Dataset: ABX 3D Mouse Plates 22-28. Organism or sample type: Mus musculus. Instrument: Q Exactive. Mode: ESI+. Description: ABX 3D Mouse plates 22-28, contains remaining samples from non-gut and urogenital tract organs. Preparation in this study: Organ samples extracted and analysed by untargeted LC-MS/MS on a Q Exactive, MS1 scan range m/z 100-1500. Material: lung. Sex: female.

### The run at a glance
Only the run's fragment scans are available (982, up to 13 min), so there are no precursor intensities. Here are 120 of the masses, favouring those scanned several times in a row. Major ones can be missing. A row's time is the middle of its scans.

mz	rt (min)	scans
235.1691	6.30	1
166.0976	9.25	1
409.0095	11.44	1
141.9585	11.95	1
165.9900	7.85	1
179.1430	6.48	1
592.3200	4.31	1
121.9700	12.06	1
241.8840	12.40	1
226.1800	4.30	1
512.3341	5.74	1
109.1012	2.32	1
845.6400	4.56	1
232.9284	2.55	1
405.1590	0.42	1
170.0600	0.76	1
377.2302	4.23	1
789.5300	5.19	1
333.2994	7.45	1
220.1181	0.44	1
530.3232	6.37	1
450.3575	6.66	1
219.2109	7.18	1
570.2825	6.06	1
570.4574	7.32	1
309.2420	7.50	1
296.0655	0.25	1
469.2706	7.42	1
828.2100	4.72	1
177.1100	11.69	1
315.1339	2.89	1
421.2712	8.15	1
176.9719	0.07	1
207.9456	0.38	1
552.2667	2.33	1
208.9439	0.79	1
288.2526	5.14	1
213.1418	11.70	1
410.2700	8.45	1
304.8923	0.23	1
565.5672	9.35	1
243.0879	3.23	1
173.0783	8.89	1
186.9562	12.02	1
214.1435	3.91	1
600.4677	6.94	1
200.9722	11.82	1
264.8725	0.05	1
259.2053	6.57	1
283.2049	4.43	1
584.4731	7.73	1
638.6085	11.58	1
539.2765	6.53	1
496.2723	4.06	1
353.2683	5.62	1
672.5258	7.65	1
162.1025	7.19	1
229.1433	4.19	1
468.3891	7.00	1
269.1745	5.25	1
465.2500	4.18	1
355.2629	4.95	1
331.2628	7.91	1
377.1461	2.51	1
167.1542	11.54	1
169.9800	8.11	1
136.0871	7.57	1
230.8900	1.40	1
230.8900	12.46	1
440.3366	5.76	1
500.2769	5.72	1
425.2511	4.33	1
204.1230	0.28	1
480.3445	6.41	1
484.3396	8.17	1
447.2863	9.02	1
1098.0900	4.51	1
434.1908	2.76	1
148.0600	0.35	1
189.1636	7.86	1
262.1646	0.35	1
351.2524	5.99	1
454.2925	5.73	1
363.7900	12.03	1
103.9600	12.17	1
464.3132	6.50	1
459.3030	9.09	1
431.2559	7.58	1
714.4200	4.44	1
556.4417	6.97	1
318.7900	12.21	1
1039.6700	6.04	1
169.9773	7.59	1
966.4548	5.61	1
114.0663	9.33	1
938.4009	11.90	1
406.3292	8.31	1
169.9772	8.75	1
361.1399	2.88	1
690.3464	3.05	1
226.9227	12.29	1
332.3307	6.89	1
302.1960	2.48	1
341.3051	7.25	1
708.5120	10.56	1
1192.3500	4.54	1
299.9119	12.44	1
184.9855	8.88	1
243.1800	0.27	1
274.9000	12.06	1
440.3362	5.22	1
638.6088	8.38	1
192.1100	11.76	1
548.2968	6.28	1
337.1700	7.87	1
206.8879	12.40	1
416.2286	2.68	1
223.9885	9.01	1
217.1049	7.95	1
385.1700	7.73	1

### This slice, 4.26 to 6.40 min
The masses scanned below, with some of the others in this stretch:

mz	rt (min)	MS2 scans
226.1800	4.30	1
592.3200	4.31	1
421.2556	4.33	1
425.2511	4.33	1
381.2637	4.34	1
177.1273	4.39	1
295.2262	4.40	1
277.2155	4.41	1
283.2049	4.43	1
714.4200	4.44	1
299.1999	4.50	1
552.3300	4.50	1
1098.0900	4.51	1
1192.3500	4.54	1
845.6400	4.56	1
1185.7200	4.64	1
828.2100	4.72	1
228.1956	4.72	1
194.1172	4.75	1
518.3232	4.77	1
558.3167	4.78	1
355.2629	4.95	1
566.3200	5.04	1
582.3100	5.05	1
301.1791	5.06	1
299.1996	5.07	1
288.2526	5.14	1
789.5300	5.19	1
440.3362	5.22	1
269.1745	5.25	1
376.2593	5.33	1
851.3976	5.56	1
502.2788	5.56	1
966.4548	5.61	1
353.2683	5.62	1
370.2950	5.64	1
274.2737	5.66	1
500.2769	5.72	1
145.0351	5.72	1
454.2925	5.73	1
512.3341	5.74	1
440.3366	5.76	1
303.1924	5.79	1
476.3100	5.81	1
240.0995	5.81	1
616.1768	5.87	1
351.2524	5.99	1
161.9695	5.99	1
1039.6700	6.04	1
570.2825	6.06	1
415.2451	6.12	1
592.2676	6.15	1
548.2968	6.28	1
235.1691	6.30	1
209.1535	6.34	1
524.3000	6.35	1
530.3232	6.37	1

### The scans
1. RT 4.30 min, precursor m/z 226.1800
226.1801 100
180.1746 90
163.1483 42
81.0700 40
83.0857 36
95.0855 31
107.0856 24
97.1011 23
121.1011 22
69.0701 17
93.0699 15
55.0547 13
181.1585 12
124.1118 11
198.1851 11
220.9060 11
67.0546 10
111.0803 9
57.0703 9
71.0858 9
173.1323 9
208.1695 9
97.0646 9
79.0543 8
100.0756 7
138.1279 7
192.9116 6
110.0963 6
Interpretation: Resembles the [M+H-H2O]+ spectrum of FA 13:1;O2 (m/z 227.1642); the precursor differs by +HN -O. That gives C13H24NO2+. Probably O replaced by NH (such as acid to amide); the site is not known. Treat the relationship as a lead only.
Peak formulas, by exact mass:
226.1801 C13H24NO2+ (precursor)
181.1585 C12H21O+ (loss of CH3NO)
180.1746 C12H22N+ (loss of CH2O2)
163.1483 C12H19+ (loss of CH5NO2)
138.1279 C9H16N+ (loss of C4H8O2)
124.1118 C8H14N+ (loss of C5H10O2)
121.1011 C9H13+ (loss of C4H11NO2)
111.0803 C7H11O+ (loss of C6H13NO)
110.0963 C7H12N+ (loss of C6H12O2)
107.0856 C8H11+ (loss of C5H13NO2)
100.0756 C5H10NO+ (loss of C8H14O)
97.1011 C7H13+ (loss of C6H11NO2)
97.0646 C6H9O+ (loss of C7H15NO)
95.0855 C7H11+ (loss of C6H13NO2)
93.0699 C7H9+ (loss of C6H15NO2)
83.0857 C6H11+ (loss of C7H13NO2)
81.0700 C6H9+ (loss of C7H15NO2)
79.0543 C6H7+ (loss of C7H17NO2)
71.0858 C5H11+ (loss of C8H13NO2)
69.0701 C5H9+ (loss of C8H15NO2)
67.0546 C5H7+ (loss of C8H17NO2)
57.0703 C4H9+ (loss of C9H15NO2)
55.0547 C4H7+ (loss of C9H17NO2)

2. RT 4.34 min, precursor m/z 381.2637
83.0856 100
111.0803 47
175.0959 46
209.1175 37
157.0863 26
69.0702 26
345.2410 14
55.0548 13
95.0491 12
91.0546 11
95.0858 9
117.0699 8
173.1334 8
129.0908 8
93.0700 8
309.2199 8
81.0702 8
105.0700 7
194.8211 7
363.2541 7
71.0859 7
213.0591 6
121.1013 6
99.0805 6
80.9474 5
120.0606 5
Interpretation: Composition C22H37O5+; not identified further. (p = 0.99).
Peak formulas, by exact mass:
363.2541 C22H35O4+ (loss of H2O)
209.1175 C12H17O3+ (loss of C10H20O2)
175.0959 C8H15O4+
173.1334 C13H17+
157.0863 C8H13O3+
129.0908 C7H13O2+
121.1013 C9H13+
117.0699 C9H9+
111.0803 C7H11O+
105.0700 C8H9+
99.0805 C6H11O+
95.0858 C7H11+
95.0491 C6H7O+
93.0700 C7H9+
91.0546 C7H7+
83.0856 C6H11+
81.0702 C6H9+
71.0859 C5H11+
69.0702 C5H9+
55.0548 C4H7+

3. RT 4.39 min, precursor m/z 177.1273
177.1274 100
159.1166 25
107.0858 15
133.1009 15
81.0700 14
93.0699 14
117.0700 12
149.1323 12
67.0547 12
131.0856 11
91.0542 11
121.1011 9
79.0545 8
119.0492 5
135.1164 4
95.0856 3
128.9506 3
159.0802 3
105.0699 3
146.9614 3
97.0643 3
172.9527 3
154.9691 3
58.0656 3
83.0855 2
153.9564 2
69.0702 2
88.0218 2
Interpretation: Composition C12H17O+; not identified further. (p = 1.00).
Peak formulas, by exact mass:
177.1274 C12H17O+ (precursor)
159.1166 C12H15+ (loss of H2O)
149.1323 C11H17+ (loss of CO)
135.1164 C10H15+ (loss of C2H2O)
133.1009 C10H13+ (loss of C2H4O)
131.0856 C10H11+ (loss of C2H6O)
121.1011 C9H13+ (loss of C3H4O)
119.0492 C8H7O+ (loss of C4H10)
117.0700 C9H9+ (loss of C3H8O)
107.0858 C8H11+ (loss of C4H6O)
105.0699 C8H9+ (loss of C4H8O)
97.0643 C6H9O+ (loss of C6H8)
95.0856 C7H11+ (loss of C5H6O)
93.0699 C7H9+ (loss of C5H8O)
91.0542 C7H7+ (loss of C5H10O)
83.0855 C6H11+ (loss of C6H6O)
81.0700 C6H9+ (loss of C6H8O)
79.0545 C6H7+ (loss of C6H10O)
69.0702 C5H9+ (loss of C7H8O)
67.0547 C5H7+ (loss of C7H10O)

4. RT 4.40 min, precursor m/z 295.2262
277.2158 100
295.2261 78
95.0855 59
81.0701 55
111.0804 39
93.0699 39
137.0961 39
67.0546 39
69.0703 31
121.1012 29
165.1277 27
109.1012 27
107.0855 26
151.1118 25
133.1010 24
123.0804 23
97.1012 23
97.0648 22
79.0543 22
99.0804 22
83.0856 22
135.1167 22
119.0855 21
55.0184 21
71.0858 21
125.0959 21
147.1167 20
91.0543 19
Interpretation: Composition C18H31O3+; not identified further. (p = 1.00).
Peak formulas, by exact mass:
295.2261 C18H31O3+ (precursor)
277.2158 C18H29O2+ (loss of H2O)
165.1277 C11H17O+ (loss of C7H14O2)
151.1118 C10H15O+ (loss of C8H16O2)
147.1167 C11H15+ (loss of C7H16O3)
137.0961 C9H13O+ (loss of C9H18O2)
135.1167 C10H15+ (loss of C8H16O3)
133.1010 C10H13+ (loss of C8H18O3)
125.0959 C8H13O+ (loss of C10H18O2)
123.0804 C8H11O+ (loss of C10H20O2)
121.1012 C9H13+ (loss of C9H18O3)
119.0855 C9H11+ (loss of C9H20O3)
111.0804 C7H11O+ (loss of C11H20O2)
109.1012 C8H13+ (loss of C10H18O3)
107.0855 C8H11+ (loss of C10H20O3)
99.0804 C6H11O+ (loss of C12H20O2)
97.1012 C7H13+ (loss of C11H18O3)
97.0648 C6H9O+ (loss of C12H22O2)
95.0855 C7H11+
93.0699 C7H9+
91.0543 C7H7+
83.0856 C6H11+
81.0701 C6H9+
79.0543 C6H7+
71.0858 C5H11+
69.0703 C5H9+
67.0546 C5H7+
55.0184 C3H3O+

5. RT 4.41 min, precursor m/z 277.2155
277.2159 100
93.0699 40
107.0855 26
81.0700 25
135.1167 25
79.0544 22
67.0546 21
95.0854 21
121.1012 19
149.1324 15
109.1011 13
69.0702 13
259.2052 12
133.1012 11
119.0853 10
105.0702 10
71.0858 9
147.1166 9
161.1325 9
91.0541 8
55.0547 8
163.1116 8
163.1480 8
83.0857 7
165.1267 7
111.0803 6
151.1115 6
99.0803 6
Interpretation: Composition C18H29O2+; not identified further. (p = 1.00).
Peak formulas, by exact mass:
277.2159 C18H29O2+ (precursor)
259.2052 C18H27O+ (loss of H2O)
165.1267 C11H17O+ (loss of C7H12O)
163.1480 C12H19+ (loss of C6H10O2)
163.1116 C11H15O+ (loss of C7H14O)
161.1325 C12H17+ (loss of C6H12O2)
151.1115 C10H15O+ (loss of C8H14O)
149.1324 C11H17+ (loss of C7H12O2)
147.1166 C11H15+ (loss of C7H14O2)
135.1167 C10H15+ (loss of C8H14O2)
133.1012 C10H13+ (loss of C8H16O2)
121.1012 C9H13+ (loss of C9H16O2)
119.0853 C9H11+ (loss of C9H18O2)
111.0803 C7H11O+ (loss of C11H18O)
109.1011 C8H13+ (loss of C10H16O2)
107.0855 C8H11+ (loss of C10H18O2)
105.0702 C8H9+ (loss of C10H20O2)
99.0803 C6H11O+ (loss of C12H18O)
95.0854 C7H11+ (loss of C11H18O2)
93.0699 C7H9+ (loss of C11H20O2)
91.0541 C7H7+ (loss of C11H22O2)
83.0857 C6H11+ (loss of C12H18O2)
81.0700 C6H9+ (loss of C12H20O2)
79.0544 C6H7+ (loss of C12H22O2)
71.0858 C5H11+
69.0702 C5H9+
67.0546 C5H7+
55.0547 C4H7+

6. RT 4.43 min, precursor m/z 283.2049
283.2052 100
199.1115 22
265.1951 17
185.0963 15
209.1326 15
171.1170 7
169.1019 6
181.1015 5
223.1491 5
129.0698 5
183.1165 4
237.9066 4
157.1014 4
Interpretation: Ion formula probably C20H27O+. (p = 0.87).
Peak formulas, by exact mass:
283.2052 C20H27O+ (precursor)
265.1951 C20H25+ (loss of H2O)
223.1491 C17H19+ (loss of C3H8O)
209.1326 C16H17+ (loss of C4H10O)
199.1115 C14H15O+ (loss of C6H12)
185.0963 C13H13O+ (loss of C7H14)
183.1165 C14H15+ (loss of C6H12O)
181.1015 C14H13+ (loss of C6H14O)
171.1170 C13H15+ (loss of C7H12O)
169.1019 C13H13+ (loss of C7H14O)
157.1014 C12H13+ (loss of C8H14O)
129.0698 C10H9+ (loss of C10H18O)

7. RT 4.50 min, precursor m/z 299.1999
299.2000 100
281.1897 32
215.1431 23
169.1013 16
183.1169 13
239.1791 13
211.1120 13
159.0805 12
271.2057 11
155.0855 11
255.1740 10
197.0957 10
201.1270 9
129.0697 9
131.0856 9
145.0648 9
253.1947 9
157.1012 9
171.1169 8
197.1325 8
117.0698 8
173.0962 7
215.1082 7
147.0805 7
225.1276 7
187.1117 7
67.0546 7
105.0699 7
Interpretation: Composition C20H27O2+; not identified further. (p = 1.00).
Peak formulas, by exact mass:
299.2000 C20H27O2+ (precursor)
281.1897 C20H25O+ (loss of H2O)
271.2057 C19H27O+ (loss of CO)
255.1740 C18H23O+ (loss of C2H4O)
253.1947 C19H25+ (loss of CH2O2)
239.1791 C18H23+ (loss of C2H4O2)
225.1276 C16H17O+ (loss of C4H10O)
215.1431 C15H19O+ (loss of C5H8O)
211.1120 C15H15O+ (loss of C5H12O)
201.1270 C14H17O+ (loss of C6H10O)
197.1325 C15H17+ (loss of C5H10O2)
197.0957 C14H13O+ (loss of C6H14O)
187.1117 C13H15O+ (loss of C7H12O)
183.1169 C14H15+ (loss of C6H12O2)
173.0962 C12H13O+ (loss of C8H14O)
171.1169 C13H15+ (loss of C7H12O2)
169.1013 C13H13+ (loss of C7H14O2)
159.0805 C11H11O+ (loss of C9H16O)
157.1012 C12H13+ (loss of C8H14O2)
155.0855 C12H11+ (loss of C8H16O2)
147.0805 C10H11O+ (loss of C10H16O)
145.0648 C10H9O+ (loss of C10H18O)
131.0856 C10H11+ (loss of C10H16O2)
129.0697 C10H9+ (loss of C10H18O2)
117.0698 C9H9+ (loss of C11H18O2)
105.0699 C8H9+ (loss of C12H18O2)
67.0546 C5H7+

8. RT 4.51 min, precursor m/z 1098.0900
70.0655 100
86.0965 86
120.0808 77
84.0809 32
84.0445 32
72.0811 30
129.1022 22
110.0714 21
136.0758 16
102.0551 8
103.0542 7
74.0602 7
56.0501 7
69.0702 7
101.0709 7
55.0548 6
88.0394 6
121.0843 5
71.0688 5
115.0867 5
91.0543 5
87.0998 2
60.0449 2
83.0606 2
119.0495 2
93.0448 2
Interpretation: Low-mass fragments fit 136.0758 C8H10NO+, 129.1022 C6H13N2O+, 120.0808 C8H10N+, 110.0714 C5H8N3+, 103.0542 C8H7+, 102.0551 C4H8NO2+, 101.0709 C4H9N2O+, 88.0394 C3H6NO2+, 86.0965 C5H12N+, 84.0809 C5H10N+, 84.0445 C4H6NO+, 74.0602 C3H8NO+, 72.0811 C4H10N+, 70.0655 C4H8N+, 69.0702 C5H9+, 56.0501 C3H6N+, 55.0548 C4H7+. Often a marker: 136.0758 (tyrosine immonium), 120.0808 (phenylalanine immonium), 110.0714 (histidine immonium); isomers are possible.

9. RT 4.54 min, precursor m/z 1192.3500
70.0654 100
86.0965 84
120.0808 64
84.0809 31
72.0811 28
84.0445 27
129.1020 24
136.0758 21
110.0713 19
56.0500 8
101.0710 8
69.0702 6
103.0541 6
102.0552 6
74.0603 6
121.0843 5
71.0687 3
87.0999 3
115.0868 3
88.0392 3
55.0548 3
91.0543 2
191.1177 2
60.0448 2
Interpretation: Low-mass fragments fit 136.0758 C8H10NO+, 129.1020 C6H13N2O+, 120.0808 C8H10N+, 110.0713 C5H8N3+, 103.0541 C8H7+, 102.0552 C4H8NO2+, 101.0710 C4H9N2O+, 86.0965 C5H12N+, 84.0809 C5H10N+, 84.0445 C4H6NO+, 74.0603 C3H8NO+, 72.0811 C4H10N+, 70.0654 C4H8N+, 69.0702 C5H9+, 56.0500 C3H6N+. Often a marker: 136.0758 (tyrosine immonium), 120.0808 (phenylalanine immonium), 110.0713 (histidine immonium); isomers are possible.

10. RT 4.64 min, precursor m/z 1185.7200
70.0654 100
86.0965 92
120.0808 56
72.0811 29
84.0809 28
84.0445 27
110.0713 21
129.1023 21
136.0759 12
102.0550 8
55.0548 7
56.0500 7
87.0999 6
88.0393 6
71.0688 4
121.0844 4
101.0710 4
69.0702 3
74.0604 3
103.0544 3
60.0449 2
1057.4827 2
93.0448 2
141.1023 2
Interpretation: Low-mass fragments fit 136.0759 C8H10NO+, 129.1023 C6H13N2O+, 120.0808 C8H10N+, 110.0713 C5H8N3+, 102.0550 C4H8NO2+, 88.0393 C3H6NO2+, 86.0965 C5H12N+, 84.0809 C5H10N+, 84.0445 C4H6NO+, 72.0811 C4H10N+, 70.0654 C4H8N+, 56.0500 C3H6N+, 55.0548 C4H7+. Often a marker: 120.0808 (phenylalanine immonium), 110.0713 (histidine immonium), 86.0965 (leucine or isoleucine immonium); isomers are possible.

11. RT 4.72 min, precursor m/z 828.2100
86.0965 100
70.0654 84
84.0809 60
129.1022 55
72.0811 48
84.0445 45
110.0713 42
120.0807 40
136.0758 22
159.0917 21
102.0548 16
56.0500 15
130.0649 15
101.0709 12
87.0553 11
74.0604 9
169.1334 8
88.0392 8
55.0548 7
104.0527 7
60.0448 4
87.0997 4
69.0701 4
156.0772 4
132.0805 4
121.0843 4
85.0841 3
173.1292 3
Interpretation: Low-mass fragments fit 169.1334 C9H17N2O+, 159.0917 C10H11N2+, 136.0758 C8H10NO+, 130.0649 C9H8N+, 129.1022 C6H13N2O+, 120.0807 C8H10N+, 110.0713 C5H8N3+, 102.0548 C4H8NO2+, 101.0709 C4H9N2O+, 88.0392 C3H6NO2+, 87.0553 C3H7N2O+, 86.0965 C5H12N+, 84.0809 C5H10N+, 84.0445 C4H6NO+, 74.0604 C3H8NO+, 72.0811 C4H10N+, 70.0654 C4H8N+, 56.0500 C3H6N+, 55.0548 C4H7+. Often a marker: 159.0917 (tryptophan immonium), 136.0758 (tyrosine immonium), 120.0807 (phenylalanine immonium); isomers are possible.

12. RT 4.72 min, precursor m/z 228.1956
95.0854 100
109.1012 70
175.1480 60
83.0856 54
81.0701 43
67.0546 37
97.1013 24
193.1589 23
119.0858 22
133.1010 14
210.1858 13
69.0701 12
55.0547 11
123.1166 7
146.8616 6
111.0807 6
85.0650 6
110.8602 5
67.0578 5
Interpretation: Composition C13H26NO2+; not identified further. (p = 1.00).
Peak formulas, by exact mass:
210.1858 C13H24NO+ (loss of H2O)
193.1589 C13H21O+ (loss of H2O + NH3)
175.1480 C13H19+ (loss of 2 H2O + NH3)
133.1010 C10H13+
123.1166 C9H15+ (loss of C4H11NO2)
119.0858 C9H11+
111.0807 C7H11O+ (loss of C6H15NO)
109.1012 C8H13+ (loss of C5H13NO2)
97.1013 C7H13+ (loss of C6H13NO2)
95.0854 C7H11+ (loss of C6H15NO2)
85.0650 C5H9O+ (loss of C8H17NO)
83.0856 C6H11+ (loss of C7H15NO2)
81.0701 C6H9+ (loss of C7H17NO2)
69.0701 C5H9+ (loss of C8H17NO2)
67.0546 C5H7+ (loss of C8H19NO2)
55.0547 C4H7+ (loss of C9H19NO2)

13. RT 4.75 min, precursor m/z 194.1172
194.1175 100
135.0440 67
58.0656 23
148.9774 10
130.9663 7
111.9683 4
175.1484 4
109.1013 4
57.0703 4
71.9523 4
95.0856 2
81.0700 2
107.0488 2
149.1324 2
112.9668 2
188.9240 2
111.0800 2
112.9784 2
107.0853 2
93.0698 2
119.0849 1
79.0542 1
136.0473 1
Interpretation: Composition C11H16NO2+; not identified further. (p = 1.00).
Peak formulas, by exact mass:
194.1175 C11H16NO2+ (precursor)
135.0440 C8H7O2+ (loss of C3H9N)
109.1013 C8H13+ (loss of C3H3NO2)
58.0656 C3H8N+ (loss of C8H8O2)
57.0703 C4H9+ (loss of C7H7NO2)
Structure candidates for C11H16NO2 [M]+, most likely first:
(4-carboxyphenyl)methyl-trimethylazanium, C[N+](C)(C)Cc1ccc(C(=O)O)cc1, p=38%
none of these, p=62%

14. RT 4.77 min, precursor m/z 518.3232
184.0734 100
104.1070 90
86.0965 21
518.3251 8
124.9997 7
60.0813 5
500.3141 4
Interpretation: lysophosphatidylcholine; LPC 18:3; C26H48NO7P; [M+H]+.
Peak formulas, by exact mass:
518.3251 C26H49NO7P+ (precursor)
500.3141 C26H47NO6P+ (loss of H2O)
184.0734 C5H15NO4P+
124.9997 C2H6O4P+
104.1070 C5H14NO+
86.0965 C5H12N+
60.0813 C3H10N+

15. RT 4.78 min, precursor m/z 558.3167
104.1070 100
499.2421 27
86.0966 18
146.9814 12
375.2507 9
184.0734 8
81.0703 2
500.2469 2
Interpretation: C26H50NNaO8P+; most likely C26H50NO8P as [M+Na]+. No structure assigned. (p = 0.98).
Peak formulas, by exact mass:
499.2421 C23H41NaO8P+ (loss of C3H9N)
375.2507 C21H36NaO4+ (loss of C5H14NO4P)
146.9814 C2H5NaO4P+
104.1070 C5H14NO+
86.0966 C5H12N+

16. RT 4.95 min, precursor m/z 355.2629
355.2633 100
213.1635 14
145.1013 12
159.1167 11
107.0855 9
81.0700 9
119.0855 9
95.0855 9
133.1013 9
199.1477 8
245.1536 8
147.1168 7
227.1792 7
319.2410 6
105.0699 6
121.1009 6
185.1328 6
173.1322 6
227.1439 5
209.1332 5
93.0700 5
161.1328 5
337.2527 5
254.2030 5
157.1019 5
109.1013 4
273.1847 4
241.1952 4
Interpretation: Composition C24H35O2+; not identified further. (p = 1.00).
Peak formulas, by exact mass:
355.2633 C24H35O2+ (precursor)
337.2527 C24H33O+ (loss of H2O)
319.2410 C24H31+ (loss of 2 H2O)
273.1847 C18H25O2+ (loss of C6H10)
254.2030 C19H26+•
245.1536 C16H21O2+ (loss of C8H14)
241.1952 C18H25+ (loss of C6H10O2)
227.1792 C17H23+ (loss of C7H12O2)
227.1439 C16H19O+ (loss of C8H16O)
213.1635 C16H21+ (loss of C8H14O2)
209.1332 C16H17+ (loss of C8H18O2)
199.1477 C15H19+ (loss of C9H16O2)
185.1328 C14H17+ (loss of C10H18O2)
173.1322 C13H17+ (loss of C11H18O2)
161.1328 C12H17+ (loss of C12H18O2)
159.1167 C12H15+ (loss of C12H20O2)
157.1019 C12H13+ (loss of C12H22O2)
147.1168 C11H15+
145.1013 C11H13+
133.1013 C10H13+
121.1009 C9H13+
119.0855 C9H11+
109.1013 C8H13+
107.0855 C8H11+
105.0699 C8H9+
95.0855 C7H11+
93.0700 C7H9+
81.0700 C6H9+

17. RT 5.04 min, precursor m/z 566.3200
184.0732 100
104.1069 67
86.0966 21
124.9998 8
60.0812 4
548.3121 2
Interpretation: Composition C28H50NNaO7P+; not identified further. (p = 0.98).
Peak formulas, by exact mass:
104.1069 C5H14NO+
86.0966 C5H12N+

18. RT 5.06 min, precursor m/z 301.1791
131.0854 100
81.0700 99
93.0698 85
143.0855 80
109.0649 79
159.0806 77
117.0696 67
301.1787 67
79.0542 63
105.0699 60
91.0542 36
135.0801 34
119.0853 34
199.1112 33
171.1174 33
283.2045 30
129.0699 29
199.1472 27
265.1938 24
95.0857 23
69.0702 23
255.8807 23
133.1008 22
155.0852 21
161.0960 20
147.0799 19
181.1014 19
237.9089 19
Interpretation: Composition C19H25O3+; not identified further. (p = 0.96).
Peak formulas, by exact mass:
301.1787 C19H25O3+ (precursor)
199.1472 C15H19+ (loss of C4H6O3)
199.1112 C14H15O+ (loss of C5H10O2)
181.1014 C14H13+ (loss of C5H12O3)
171.1174 C13H15+ (loss of C6H10O3)
161.0960 C11H13O+ (loss of C8H12O2)
159.0806 C11H11O+ (loss of C8H14O2)
155.0852 C12H11+ (loss of C7H14O3)
147.0799 C10H11O+ (loss of C9H14O2)
143.0855 C11H11+ (loss of C8H14O3)
135.0801 C9H11O+ (loss of C10H14O2)
133.1008 C10H13+ (loss of C9H12O3)
131.0854 C10H11+ (loss of C9H14O3)
129.0699 C10H9+ (loss of C9H16O3)
119.0853 C9H11+ (loss of C10H14O3)
117.0696 C9H9+ (loss of C10H16O3)
109.0649 C7H9O+ (loss of C12H16O2)
105.0699 C8H9+ (loss of C11H16O3)
95.0857 C7H11+
93.0698 C7H9+
91.0542 C7H7+
81.0700 C6H9+
79.0542 C6H7+
69.0702 C5H9+

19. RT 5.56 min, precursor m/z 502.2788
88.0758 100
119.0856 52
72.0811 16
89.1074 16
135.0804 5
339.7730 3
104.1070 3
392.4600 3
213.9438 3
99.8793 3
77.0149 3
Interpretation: Level 4: C27H34F3N5O | [M+H]+.
Peak formulas, by exact mass:
135.0804 C9H11O+
119.0856 C9H11+
89.1074 C4H13N2+
88.0758 C4H10NO+
72.0811 C4H10N+

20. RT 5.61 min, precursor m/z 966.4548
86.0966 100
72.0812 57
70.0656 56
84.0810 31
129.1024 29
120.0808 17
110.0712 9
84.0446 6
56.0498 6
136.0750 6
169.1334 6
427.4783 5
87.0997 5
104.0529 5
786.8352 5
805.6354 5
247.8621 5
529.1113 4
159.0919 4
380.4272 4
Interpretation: Low-mass fragments fit 169.1334 C9H17N2O+, 129.1024 C6H13N2O+, 120.0808 C8H10N+, 110.0712 C5H8N3+, 86.0966 C5H12N+, 84.0810 C5H10N+, 84.0446 C4H6NO+, 72.0812 C4H10N+, 70.0656 C4H8N+, 56.0498 C3H6N+. Often a marker: 120.0808 (phenylalanine immonium), 86.0966 (leucine or isoleucine immonium), 84.0810 (lysine or pipecolate immonium); isomers are possible.

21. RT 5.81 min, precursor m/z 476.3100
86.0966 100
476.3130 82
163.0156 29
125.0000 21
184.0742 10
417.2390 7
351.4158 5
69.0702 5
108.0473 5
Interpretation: A weak lead: LPC O-14:0, C22H48NO6P, [M+Na]+. This ion alone may not settle the call. (p = 0.58).
Peak formulas, by exact mass:
476.3130 C22H48NNaO6P+ (precursor)
417.2390 C19H39NaO6P+ (loss of C3H9N)
86.0966 C5H12N+
69.0702 C5H9+

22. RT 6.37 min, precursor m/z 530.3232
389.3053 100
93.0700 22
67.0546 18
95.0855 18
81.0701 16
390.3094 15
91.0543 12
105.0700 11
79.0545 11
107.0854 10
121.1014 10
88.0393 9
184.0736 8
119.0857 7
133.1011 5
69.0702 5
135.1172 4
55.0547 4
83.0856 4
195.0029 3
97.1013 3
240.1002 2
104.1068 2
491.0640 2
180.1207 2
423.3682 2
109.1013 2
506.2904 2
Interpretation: Composition C27H49NO7P+; not identified further. (p = 1.00).
Peak formulas, by exact mass:
389.3053 C25H41O3+ (loss of C2H8NO4P)
184.0736 C5H15NO4P+
135.1172 C10H15+
133.1011 C10H13+
121.1014 C9H13+
119.0857 C9H11+
107.0854 C8H11+
105.0700 C8H9+
95.0855 C7H11+
93.0700 C7H9+
91.0543 C7H7+
88.0393 C3H6NO2+
81.0701 C6H9+
79.0545 C6H7+
69.0702 C5H9+
67.0546 C5H7+

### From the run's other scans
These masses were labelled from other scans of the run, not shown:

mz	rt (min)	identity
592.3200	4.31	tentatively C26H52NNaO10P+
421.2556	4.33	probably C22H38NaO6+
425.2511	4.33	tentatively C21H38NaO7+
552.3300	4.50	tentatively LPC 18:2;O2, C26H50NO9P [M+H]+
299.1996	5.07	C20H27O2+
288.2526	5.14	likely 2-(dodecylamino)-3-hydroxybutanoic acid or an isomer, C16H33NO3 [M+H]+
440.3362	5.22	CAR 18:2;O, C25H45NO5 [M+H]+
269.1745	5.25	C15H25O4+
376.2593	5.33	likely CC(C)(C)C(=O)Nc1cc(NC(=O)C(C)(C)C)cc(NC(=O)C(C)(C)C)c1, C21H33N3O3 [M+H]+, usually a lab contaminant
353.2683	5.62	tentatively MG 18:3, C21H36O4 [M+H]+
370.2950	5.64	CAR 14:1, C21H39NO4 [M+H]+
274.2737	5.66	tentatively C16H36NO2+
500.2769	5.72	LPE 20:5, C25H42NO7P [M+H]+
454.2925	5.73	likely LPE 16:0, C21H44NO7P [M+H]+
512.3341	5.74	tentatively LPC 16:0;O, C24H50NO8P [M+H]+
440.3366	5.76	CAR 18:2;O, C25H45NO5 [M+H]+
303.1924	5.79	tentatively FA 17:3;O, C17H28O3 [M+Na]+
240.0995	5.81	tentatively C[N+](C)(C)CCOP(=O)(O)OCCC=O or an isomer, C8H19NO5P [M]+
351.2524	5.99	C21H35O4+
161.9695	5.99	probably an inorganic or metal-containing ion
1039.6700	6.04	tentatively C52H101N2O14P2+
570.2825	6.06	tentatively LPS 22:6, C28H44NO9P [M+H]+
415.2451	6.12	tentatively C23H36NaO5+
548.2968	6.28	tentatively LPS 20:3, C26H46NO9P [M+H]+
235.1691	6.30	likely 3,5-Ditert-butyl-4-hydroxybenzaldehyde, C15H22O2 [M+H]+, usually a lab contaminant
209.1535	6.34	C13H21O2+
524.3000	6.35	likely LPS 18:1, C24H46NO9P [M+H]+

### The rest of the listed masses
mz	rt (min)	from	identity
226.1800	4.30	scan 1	C13H24NO2+
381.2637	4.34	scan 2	C22H37O5+
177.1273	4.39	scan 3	C12H17O+
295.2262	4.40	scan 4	C18H31O3+
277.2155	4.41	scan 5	C18H29O2+
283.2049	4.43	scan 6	tentatively C20H27O+
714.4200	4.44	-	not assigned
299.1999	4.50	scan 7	C20H27O2+
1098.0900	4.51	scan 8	not assigned
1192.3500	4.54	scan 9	not assigned
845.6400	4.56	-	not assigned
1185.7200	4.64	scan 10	not assigned
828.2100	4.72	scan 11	not assigned
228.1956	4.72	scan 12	C13H26NO2+
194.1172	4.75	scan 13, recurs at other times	C11H16NO2+ (perhaps background, or a peak's tail)
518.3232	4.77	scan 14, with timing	LPC 18:3, C26H48NO7P [M+H]+, though it may just be [M+H-H2O]+ of the molecule that gives 558.3167 (C26H50NO8P)
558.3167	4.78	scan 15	probably C26H50NO8P [M+Na]+
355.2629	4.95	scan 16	C24H35O2+
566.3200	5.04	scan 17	C28H50NNaO7P+
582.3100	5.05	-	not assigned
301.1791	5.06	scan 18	C19H25O3+
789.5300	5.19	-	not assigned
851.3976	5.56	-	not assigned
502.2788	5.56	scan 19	probably C27H34F3N5O [M+H]+
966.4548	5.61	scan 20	not assigned
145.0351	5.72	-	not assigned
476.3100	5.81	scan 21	tentatively LPC O-14:0, C22H48NO6P [M+Na]+
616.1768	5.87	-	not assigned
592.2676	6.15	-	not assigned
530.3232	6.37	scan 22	C27H49NO7P+